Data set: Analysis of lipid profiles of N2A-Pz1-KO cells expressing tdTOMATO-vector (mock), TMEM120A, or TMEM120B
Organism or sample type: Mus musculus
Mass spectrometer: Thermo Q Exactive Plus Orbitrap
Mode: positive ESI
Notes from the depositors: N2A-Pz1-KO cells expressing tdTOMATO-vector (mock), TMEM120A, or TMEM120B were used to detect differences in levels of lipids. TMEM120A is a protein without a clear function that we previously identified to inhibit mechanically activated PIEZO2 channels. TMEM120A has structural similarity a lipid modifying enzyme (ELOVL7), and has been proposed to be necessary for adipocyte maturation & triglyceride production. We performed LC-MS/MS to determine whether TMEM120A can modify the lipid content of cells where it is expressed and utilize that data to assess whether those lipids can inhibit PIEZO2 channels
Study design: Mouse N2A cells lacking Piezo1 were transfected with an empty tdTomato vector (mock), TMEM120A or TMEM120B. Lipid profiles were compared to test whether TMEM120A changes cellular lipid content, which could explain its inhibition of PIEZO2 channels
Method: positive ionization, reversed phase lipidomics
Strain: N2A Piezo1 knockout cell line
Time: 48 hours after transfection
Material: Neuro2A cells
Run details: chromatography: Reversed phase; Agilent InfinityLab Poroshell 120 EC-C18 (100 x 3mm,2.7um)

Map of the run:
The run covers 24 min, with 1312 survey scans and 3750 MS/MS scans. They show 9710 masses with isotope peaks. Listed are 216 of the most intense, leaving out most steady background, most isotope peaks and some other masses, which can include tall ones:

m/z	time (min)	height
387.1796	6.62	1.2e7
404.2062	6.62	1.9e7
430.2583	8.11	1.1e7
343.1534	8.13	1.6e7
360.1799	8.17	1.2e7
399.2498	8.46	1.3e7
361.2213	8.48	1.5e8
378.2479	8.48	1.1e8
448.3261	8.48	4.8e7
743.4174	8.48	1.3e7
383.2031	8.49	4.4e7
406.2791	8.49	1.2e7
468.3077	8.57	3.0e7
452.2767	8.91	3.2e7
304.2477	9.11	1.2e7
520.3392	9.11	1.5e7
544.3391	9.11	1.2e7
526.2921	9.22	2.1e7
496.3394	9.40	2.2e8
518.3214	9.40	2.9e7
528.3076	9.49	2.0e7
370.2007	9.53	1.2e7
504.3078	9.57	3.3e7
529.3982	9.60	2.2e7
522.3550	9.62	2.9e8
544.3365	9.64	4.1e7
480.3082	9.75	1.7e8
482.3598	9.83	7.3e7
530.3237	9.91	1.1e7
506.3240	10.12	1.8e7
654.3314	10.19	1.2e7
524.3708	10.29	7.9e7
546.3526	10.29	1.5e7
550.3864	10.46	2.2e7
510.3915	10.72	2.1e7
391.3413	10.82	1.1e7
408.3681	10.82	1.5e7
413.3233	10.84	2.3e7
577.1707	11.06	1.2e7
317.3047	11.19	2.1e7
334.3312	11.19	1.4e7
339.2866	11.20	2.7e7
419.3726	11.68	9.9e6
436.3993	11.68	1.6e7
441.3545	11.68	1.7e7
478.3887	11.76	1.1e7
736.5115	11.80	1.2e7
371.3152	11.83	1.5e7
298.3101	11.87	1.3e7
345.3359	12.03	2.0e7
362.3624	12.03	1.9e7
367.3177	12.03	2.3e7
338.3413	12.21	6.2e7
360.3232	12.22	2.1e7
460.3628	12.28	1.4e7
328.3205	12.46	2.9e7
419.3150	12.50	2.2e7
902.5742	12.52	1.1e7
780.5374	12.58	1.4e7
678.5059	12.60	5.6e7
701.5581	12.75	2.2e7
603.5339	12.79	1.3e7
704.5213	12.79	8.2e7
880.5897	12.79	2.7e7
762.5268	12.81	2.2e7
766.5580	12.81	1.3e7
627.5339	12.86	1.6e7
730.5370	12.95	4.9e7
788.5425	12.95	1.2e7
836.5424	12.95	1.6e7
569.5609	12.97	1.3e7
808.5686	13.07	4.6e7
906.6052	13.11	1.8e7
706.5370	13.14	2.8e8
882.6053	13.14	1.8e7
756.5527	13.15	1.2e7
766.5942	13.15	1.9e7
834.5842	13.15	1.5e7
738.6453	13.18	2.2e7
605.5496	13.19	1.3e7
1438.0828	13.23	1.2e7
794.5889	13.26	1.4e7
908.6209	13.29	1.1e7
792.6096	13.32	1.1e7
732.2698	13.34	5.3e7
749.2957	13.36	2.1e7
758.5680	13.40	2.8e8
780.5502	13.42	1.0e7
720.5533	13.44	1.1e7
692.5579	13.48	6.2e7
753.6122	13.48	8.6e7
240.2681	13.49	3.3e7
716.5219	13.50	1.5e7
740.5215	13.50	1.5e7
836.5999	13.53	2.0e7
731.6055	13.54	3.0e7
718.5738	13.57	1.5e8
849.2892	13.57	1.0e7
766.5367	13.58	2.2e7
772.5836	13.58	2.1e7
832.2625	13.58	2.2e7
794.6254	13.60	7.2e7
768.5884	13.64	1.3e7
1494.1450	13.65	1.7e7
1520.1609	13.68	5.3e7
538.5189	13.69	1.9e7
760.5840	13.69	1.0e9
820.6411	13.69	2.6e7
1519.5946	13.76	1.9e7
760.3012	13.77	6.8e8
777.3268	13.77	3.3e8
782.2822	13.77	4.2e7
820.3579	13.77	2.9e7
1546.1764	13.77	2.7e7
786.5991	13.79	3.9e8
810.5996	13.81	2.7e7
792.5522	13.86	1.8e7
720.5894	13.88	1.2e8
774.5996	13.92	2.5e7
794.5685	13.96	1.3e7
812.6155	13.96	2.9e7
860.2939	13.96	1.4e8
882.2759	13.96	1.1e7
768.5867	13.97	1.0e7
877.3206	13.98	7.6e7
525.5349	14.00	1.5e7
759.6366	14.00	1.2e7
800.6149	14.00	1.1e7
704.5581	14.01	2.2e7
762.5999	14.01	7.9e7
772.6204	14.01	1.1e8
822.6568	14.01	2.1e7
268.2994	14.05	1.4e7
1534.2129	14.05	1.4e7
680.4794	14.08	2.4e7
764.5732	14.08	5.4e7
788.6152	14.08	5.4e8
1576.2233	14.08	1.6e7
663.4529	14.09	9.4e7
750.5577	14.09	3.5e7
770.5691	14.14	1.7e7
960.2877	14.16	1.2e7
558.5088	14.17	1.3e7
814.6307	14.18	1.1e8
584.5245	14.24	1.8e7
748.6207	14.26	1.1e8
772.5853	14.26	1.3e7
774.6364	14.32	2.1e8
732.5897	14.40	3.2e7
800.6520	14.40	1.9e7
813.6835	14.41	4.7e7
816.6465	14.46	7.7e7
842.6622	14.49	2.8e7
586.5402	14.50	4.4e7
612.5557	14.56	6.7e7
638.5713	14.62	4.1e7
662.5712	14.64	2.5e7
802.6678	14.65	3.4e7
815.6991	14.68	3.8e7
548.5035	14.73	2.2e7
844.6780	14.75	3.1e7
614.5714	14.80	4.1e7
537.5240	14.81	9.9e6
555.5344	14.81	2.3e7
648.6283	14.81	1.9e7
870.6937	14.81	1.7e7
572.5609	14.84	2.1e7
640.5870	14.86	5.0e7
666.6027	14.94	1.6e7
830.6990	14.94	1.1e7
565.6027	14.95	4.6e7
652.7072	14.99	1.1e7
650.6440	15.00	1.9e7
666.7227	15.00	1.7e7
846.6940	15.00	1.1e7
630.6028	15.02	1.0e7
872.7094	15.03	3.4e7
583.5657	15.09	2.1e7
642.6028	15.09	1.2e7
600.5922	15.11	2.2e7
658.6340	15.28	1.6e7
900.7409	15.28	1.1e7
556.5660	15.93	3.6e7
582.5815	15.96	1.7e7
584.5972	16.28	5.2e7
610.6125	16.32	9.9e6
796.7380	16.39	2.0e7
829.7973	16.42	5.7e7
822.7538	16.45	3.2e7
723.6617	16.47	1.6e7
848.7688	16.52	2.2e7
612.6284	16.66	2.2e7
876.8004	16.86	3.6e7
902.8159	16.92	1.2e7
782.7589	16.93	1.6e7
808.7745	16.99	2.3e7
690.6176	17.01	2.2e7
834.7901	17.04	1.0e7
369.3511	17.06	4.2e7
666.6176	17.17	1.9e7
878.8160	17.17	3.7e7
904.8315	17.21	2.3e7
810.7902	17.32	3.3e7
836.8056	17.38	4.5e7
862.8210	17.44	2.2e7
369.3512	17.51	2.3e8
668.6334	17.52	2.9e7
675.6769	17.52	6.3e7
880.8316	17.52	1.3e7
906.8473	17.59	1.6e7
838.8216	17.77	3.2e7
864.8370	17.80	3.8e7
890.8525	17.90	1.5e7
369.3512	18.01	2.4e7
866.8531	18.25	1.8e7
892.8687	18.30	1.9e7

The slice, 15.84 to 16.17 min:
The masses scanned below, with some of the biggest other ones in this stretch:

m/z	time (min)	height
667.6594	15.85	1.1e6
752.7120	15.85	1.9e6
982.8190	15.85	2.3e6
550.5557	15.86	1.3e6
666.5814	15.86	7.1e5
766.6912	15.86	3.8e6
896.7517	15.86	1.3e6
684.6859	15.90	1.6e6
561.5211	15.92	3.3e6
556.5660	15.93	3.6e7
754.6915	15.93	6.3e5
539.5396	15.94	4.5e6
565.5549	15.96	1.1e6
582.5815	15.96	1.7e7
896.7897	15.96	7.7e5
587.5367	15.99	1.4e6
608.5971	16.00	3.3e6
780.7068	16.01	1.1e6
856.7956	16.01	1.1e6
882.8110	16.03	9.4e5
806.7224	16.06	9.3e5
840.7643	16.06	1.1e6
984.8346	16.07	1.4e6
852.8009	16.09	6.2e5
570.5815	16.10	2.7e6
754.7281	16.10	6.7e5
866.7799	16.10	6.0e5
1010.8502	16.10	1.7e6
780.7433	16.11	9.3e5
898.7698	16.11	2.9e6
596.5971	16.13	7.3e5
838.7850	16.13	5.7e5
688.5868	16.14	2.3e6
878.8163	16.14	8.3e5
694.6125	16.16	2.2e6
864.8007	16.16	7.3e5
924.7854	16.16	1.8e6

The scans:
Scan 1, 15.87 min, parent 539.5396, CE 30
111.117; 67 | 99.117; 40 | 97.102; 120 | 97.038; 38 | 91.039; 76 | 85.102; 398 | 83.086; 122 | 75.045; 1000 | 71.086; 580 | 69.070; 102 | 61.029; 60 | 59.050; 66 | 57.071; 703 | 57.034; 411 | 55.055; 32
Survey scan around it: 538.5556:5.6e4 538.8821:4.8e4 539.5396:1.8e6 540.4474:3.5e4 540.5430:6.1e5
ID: Small ions: 111.117 C8H15+, 97.102 C7H13+, 91.039 C3H7O3+, 85.102 C6H13+, 83.086 C6H11+, 75.045 C3H7O2+, 69.070 C5H9+.

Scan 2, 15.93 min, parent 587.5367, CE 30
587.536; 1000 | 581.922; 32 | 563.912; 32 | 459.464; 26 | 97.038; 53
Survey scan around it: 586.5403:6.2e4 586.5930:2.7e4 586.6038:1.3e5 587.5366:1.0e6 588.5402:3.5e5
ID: Best ion formula, uncertain: C37H72NaO3+. This ion alone may not settle the call.

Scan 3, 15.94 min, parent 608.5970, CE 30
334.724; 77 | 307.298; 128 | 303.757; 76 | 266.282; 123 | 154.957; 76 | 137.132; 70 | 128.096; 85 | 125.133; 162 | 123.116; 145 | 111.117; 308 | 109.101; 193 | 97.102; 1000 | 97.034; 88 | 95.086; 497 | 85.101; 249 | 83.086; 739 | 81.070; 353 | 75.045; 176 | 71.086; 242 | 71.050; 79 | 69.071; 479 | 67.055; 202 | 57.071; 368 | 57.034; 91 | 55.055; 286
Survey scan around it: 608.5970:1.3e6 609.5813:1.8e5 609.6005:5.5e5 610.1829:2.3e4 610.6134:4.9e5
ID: Best ion formula, uncertain: C39H78NO3+. Confidence 0.70.
Peaks: 55.055 C4H7+; 57.034 C3H5O+; 57.071 C4H9+; 67.055 C5H7+; 69.071 C5H9+; 71.050 C4H7O+; 71.086 C5H11+; 75.045 C3H7O2+; 81.070 C6H9+; 83.086 C6H11+; 85.101 C6H13+; 95.086 C7H11+; 97.102 C7H13+; 109.101 C8H13+; 111.117 C8H15+; 123.116 C9H15+; 125.133 C9H17+
Chance of each structure for C39H74O3 [M+NH4]+: icos-9-enyl octadec-9-enyl carbonate, CCCCCCCCC=CCCCCCCCCOC(=O)OCCCCCCCCC=CCCCCCCCCCC 0.12; CCCCCCCCC=CCCCCCCCCOCC1COC(CCCCCCCC=CCCCCCCCC)O1 (in silico) 0.04; none of these 0.84

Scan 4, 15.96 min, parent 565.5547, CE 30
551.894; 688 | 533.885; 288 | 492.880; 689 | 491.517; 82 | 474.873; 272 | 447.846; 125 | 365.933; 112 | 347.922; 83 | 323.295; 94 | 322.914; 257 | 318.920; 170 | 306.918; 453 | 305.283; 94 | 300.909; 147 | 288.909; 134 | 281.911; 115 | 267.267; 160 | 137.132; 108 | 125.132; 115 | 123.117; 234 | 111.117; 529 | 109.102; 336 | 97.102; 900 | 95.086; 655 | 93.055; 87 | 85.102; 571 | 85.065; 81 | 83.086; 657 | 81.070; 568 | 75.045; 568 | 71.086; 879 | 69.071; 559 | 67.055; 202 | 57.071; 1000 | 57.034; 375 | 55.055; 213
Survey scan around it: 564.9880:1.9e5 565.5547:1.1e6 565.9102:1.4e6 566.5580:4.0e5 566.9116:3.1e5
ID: Reads as inorganic or metal-containing ion. Confidence 0.80. The spectrum may be mixed.

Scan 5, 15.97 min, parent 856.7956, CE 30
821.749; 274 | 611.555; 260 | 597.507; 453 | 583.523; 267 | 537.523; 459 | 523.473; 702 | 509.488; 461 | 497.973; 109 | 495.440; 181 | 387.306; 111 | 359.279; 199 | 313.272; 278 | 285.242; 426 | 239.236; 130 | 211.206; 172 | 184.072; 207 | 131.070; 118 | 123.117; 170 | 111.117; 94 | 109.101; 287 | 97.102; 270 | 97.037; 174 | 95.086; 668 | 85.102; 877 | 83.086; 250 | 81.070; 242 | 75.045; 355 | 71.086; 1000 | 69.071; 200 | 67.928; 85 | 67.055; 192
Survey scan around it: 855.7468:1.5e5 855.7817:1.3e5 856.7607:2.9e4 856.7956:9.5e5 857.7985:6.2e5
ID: Small ions: 123.117 C9H15+, 111.117 C8H15+, 109.101 C8H13+, 97.102 C7H13+, 95.086 C7H11+, 85.102 C6H13+, 83.086 C6H11+, 81.070 C6H9+, 75.045 C3H7O2+, 67.055 C5H7+.

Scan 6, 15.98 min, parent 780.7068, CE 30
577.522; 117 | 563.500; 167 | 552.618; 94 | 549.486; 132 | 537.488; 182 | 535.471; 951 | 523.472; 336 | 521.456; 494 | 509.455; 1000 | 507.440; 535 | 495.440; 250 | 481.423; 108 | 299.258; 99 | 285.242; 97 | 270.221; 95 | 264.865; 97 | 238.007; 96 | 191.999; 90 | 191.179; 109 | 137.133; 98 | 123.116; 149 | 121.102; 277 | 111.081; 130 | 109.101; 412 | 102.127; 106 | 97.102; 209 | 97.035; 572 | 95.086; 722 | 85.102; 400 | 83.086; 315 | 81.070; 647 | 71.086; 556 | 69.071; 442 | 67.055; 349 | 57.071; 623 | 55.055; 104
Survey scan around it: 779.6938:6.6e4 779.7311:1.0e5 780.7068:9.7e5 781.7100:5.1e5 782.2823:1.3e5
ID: Composition C48H94NO6+; not identified further. Confidence 1.00. Likely class: Glycerolipids.
Peaks: 55.055 C4H7+; 57.071 C4H9+; 67.055 C5H7+; 69.071 C5H9+; 71.086 C5H11+; 81.070 C6H9+; 83.086 C6H11+; 85.102 C6H13+; 95.086 C7H11+; 97.102 C7H13+; 109.101 C8H13+; 111.081 C7H11O+; 121.102 C9H13+; 123.116 C9H15+; 137.133 C10H17+; 191.179 C14H23+; 270.221 C19H28N+; 299.258 C18H35O3+; 521.456 C33H61O4+; 523.472 C33H63O4+; 537.488 C34H65O4+

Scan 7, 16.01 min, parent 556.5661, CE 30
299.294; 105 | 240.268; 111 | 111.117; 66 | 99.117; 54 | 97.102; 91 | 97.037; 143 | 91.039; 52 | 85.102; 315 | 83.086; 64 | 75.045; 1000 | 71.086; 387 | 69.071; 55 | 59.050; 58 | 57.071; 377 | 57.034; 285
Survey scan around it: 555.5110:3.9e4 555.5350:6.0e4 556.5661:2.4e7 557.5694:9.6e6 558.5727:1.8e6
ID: Small ions: 111.117 C8H15+, 99.117 C7H15+, 97.102 C7H13+, 91.039 C3H7O3+, 85.102 C6H13+, 83.086 C6H11+, 75.045 C3H7O2+, 71.086 C5H11+.

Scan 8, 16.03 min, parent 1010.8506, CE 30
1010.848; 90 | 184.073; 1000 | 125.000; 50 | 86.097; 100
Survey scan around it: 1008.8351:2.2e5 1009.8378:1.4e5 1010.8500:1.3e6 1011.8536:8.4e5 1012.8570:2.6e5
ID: [M+H]+ of PC 52:2, C60H116NO8P. Confidence 0.99.
Peaks: 86.097 C5H12N+; 125.000 C2H6O4P+; 184.073 C5H15NO4P+; 1010.848 C60H117NO8P+ precursor

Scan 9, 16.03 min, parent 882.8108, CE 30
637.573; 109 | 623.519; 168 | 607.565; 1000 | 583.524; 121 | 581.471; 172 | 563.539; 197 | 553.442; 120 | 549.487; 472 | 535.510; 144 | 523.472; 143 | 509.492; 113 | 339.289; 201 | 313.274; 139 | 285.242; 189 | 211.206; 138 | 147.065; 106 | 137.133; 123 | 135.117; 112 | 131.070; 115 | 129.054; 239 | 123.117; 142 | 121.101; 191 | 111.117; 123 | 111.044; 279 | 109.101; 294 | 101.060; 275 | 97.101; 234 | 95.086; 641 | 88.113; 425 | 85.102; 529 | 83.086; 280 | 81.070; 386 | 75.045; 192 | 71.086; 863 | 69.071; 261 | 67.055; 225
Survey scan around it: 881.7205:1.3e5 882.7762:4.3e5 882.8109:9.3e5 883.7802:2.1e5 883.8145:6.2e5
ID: Small ions: 137.133 C10H17+, 135.117 C10H15+, 131.070 C6H11O3+, 123.117 C9H15+, 121.101 C9H13+, 111.117 C8H15+, 111.044 C6H7O2+, 109.101 C8H13+, 101.060 C5H9O2+, 97.101 C7H13+, 95.086 C7H11+, 88.113 C5H14N+, 85.102 C6H13+, 83.086 C6H11+, 81.070 C6H9+, 75.045 C3H7O2+, 71.086 C5H11+, 67.055 C5H7+.

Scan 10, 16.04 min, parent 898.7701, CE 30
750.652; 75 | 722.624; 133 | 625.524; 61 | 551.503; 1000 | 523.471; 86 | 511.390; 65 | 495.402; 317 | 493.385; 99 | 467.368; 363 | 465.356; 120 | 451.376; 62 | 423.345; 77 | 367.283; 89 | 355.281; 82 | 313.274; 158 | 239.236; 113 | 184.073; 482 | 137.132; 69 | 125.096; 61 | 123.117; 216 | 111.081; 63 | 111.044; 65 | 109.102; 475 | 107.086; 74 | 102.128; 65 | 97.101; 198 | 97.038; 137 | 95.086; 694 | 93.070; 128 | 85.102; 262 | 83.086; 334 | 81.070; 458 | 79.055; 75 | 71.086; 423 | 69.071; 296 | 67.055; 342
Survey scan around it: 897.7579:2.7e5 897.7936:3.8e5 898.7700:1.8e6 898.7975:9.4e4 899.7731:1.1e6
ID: Small ions: 125.096 C8H13O+, 111.081 C7H11O+, 111.044 C6H7O2+, 109.102 C8H13+, 107.086 C8H11+, 102.128 C6H16N+, 97.101 C7H13+, 95.086 C7H11+, 93.070 C7H9+, 85.102 C6H13+, 83.086 C6H11+, 81.070 C6H9+, 79.055 C6H7+.

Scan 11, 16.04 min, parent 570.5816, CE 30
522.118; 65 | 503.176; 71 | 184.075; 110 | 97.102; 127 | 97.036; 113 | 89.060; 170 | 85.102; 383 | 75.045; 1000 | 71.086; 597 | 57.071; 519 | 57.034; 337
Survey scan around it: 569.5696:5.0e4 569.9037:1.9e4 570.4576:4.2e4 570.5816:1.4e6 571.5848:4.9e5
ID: Best ion formula, uncertain: C36H76NO3+.
Peaks: 57.034 C3H5O+; 57.071 C4H9+; 71.086 C5H11+; 75.045 C3H7O2+; 85.102 C6H13+; 97.102 C7H13+

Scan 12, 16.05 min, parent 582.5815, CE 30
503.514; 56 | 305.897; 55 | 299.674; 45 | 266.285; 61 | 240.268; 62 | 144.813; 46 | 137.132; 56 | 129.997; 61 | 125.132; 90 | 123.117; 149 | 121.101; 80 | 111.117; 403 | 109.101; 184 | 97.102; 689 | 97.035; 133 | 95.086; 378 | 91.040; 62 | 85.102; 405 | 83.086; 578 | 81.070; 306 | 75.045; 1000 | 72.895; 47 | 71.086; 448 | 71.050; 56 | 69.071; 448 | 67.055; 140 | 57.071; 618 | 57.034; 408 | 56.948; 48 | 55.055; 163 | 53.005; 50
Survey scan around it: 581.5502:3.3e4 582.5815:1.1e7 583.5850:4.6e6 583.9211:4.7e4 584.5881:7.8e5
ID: Best ion formula, uncertain: C37H76NO3+. Confidence 0.77.
Peaks: 55.055 C4H7+; 57.034 C3H5O+; 57.071 C4H9+; 67.055 C5H7+; 69.071 C5H9+; 71.050 C4H7O+; 71.086 C5H11+; 75.045 C3H7O2+; 81.070 C6H9+; 83.086 C6H11+; 85.102 C6H13+; 91.040 C3H7O3+; 95.086 C7H11+; 97.102 C7H13+; 109.101 C8H13+; 111.117 C8H15+; 121.101 C9H13+; 123.117 C9H15+; 125.132 C9H17+; 137.132 C10H17+; 266.285 C18H36N+

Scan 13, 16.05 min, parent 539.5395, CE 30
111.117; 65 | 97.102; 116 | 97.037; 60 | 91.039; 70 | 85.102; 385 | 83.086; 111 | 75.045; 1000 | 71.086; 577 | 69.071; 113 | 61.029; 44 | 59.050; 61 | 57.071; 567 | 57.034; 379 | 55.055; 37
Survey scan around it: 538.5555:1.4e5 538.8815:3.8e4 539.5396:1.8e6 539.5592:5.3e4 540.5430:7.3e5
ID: Small ions: 111.117 C8H15+, 97.102 C7H13+, 91.039 C3H7O3+, 85.102 C6H13+, 83.086 C6H11+, 75.045 C3H7O2+.

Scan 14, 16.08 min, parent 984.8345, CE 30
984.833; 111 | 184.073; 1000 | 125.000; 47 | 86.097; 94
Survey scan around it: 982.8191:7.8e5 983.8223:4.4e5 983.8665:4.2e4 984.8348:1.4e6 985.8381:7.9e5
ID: Tentatively the lipid PC 50:1 (C58H114NO8P, [M+H]+). Confidence 0.68.
Peaks: 86.097 C5H12N+; 125.000 C2H6O4P+; 184.073 C5H15NO4P+; 984.833 C58H115NO8P+ precursor

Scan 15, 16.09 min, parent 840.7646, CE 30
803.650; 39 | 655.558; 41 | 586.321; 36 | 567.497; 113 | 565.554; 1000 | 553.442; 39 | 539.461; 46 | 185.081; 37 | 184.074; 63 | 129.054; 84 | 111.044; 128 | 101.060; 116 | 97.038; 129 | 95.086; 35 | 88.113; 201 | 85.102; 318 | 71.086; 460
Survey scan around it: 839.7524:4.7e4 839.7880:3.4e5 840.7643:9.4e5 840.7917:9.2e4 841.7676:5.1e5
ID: Small ions: 111.044 C6H7O2+, 101.060 C5H9O2+, 88.113 C5H14N+, 85.102 C6H13+, 71.086 C5H11+.

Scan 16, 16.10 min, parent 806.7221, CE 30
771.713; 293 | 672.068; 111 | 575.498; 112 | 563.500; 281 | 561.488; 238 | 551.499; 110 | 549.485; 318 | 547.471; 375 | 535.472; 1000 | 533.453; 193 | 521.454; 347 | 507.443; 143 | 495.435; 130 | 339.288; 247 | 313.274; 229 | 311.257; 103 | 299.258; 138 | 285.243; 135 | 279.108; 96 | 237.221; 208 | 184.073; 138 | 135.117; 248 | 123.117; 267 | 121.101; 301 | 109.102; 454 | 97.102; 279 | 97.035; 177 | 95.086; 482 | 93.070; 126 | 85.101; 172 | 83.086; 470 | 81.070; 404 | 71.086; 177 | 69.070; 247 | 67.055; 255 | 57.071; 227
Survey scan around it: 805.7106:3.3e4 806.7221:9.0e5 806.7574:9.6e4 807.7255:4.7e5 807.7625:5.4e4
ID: Composition C50H96NO6+; not identified further. Confidence 1.00. Likely class: Glycerolipids.
Peaks: 57.071 C4H9+; 67.055 C5H7+; 69.070 C5H9+; 71.086 C5H11+; 81.070 C6H9+; 83.086 C6H11+; 85.101 C6H13+; 93.070 C7H9+; 95.086 C7H11+; 97.102 C7H13+; 109.102 C8H13+; 121.101 C9H13+; 123.117 C9H15+; 135.117 C10H15+; 237.221 C16H29O+; 285.243 C17H33O3+; 299.258 C18H35O3+; 313.274 C19H37O3+; 507.443 C32H59O4+; 561.488 C36H65O4+; 771.713 C50H93NO4+•

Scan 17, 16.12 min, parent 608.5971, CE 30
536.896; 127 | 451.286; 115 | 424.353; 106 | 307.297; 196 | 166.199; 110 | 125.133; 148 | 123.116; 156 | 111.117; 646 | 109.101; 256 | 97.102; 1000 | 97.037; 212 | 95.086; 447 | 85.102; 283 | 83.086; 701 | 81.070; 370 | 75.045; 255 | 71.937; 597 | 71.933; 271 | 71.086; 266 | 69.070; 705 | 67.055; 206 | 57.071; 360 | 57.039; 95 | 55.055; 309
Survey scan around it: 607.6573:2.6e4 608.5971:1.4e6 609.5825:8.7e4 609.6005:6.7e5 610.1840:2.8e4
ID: Best ion formula, uncertain: C39H78NO3+. Confidence 0.70.
Peaks: 55.055 C4H7+; 57.071 C4H9+; 67.055 C5H7+; 69.070 C5H9+; 71.086 C5H11+; 75.045 C3H7O2+; 81.070 C6H9+; 83.086 C6H11+; 85.102 C6H13+; 95.086 C7H11+; 97.102 C7H13+; 109.101 C8H13+; 111.117 C8H15+; 123.116 C9H15+; 125.133 C9H17+
Chance of each structure for C39H74O3 [M+NH4]+: icos-9-enyl octadec-9-enyl carbonate, CCCCCCCCC=CCCCCCCCCOC(=O)OCCCCCCCCC=CCCCCCCCCCC 0.12; CCCCCCCCC=CCCCCCCCCOCC1COC(CCCCCCCC=CCCCCCCCC)O1 (in silico) 0.04; none of these 0.84

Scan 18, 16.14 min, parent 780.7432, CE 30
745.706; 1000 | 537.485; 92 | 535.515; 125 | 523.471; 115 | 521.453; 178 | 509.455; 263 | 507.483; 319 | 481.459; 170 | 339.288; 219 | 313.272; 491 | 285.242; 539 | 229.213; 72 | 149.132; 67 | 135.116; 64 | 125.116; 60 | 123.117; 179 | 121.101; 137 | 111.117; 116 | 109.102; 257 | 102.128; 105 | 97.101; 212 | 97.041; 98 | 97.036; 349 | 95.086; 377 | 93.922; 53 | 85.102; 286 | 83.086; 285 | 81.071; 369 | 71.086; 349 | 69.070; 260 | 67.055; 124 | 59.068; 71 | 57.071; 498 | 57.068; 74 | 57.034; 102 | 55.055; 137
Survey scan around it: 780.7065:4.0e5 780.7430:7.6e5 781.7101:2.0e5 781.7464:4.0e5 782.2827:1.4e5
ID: Composition C49H98NO5+; not identified further. Confidence 0.98. Likely class: Glycerolipids.
Peaks: 55.055 C4H7+; 57.034 C3H5O+; 57.071 C4H9+; 67.055 C5H7+; 69.070 C5H9+; 71.086 C5H11+; 81.071 C6H9+; 83.086 C6H11+; 85.102 C6H13+; 95.086 C7H11+; 97.101 C7H13+; 109.102 C8H13+; 111.117 C8H15+; 121.101 C9H13+; 123.117 C9H15+; 135.116 C10H15+; 149.132 C11H17+

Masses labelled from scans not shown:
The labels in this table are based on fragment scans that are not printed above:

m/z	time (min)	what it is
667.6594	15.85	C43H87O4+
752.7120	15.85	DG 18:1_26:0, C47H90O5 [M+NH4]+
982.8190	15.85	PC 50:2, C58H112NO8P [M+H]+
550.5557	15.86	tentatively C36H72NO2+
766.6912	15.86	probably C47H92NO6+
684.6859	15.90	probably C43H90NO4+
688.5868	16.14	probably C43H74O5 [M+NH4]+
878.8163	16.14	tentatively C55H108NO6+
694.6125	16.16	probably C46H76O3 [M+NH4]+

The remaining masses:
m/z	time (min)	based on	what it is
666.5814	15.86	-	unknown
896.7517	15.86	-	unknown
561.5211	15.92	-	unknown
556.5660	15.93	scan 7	unknown
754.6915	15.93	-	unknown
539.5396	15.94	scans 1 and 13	unknown
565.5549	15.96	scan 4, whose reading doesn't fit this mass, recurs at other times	unknown (perhaps background, or a peak's tail)
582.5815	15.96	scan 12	tentatively C37H76NO3+
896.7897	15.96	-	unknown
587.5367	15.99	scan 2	tentatively C37H72NaO3+
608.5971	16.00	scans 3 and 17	tentatively C39H78NO3+
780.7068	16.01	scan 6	C48H94NO6+
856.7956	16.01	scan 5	unknown
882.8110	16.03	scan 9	unknown
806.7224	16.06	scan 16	C50H96NO6+
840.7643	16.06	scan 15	unknown
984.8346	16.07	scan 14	tentatively PC 50:1, C58H114NO8P [M+H]+
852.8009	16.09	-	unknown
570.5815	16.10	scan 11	tentatively C36H76NO3+
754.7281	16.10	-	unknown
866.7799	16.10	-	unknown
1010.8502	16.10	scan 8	PC 52:2, C60H116NO8P [M+H]+
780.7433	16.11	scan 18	C49H98NO5+
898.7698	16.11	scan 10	unknown
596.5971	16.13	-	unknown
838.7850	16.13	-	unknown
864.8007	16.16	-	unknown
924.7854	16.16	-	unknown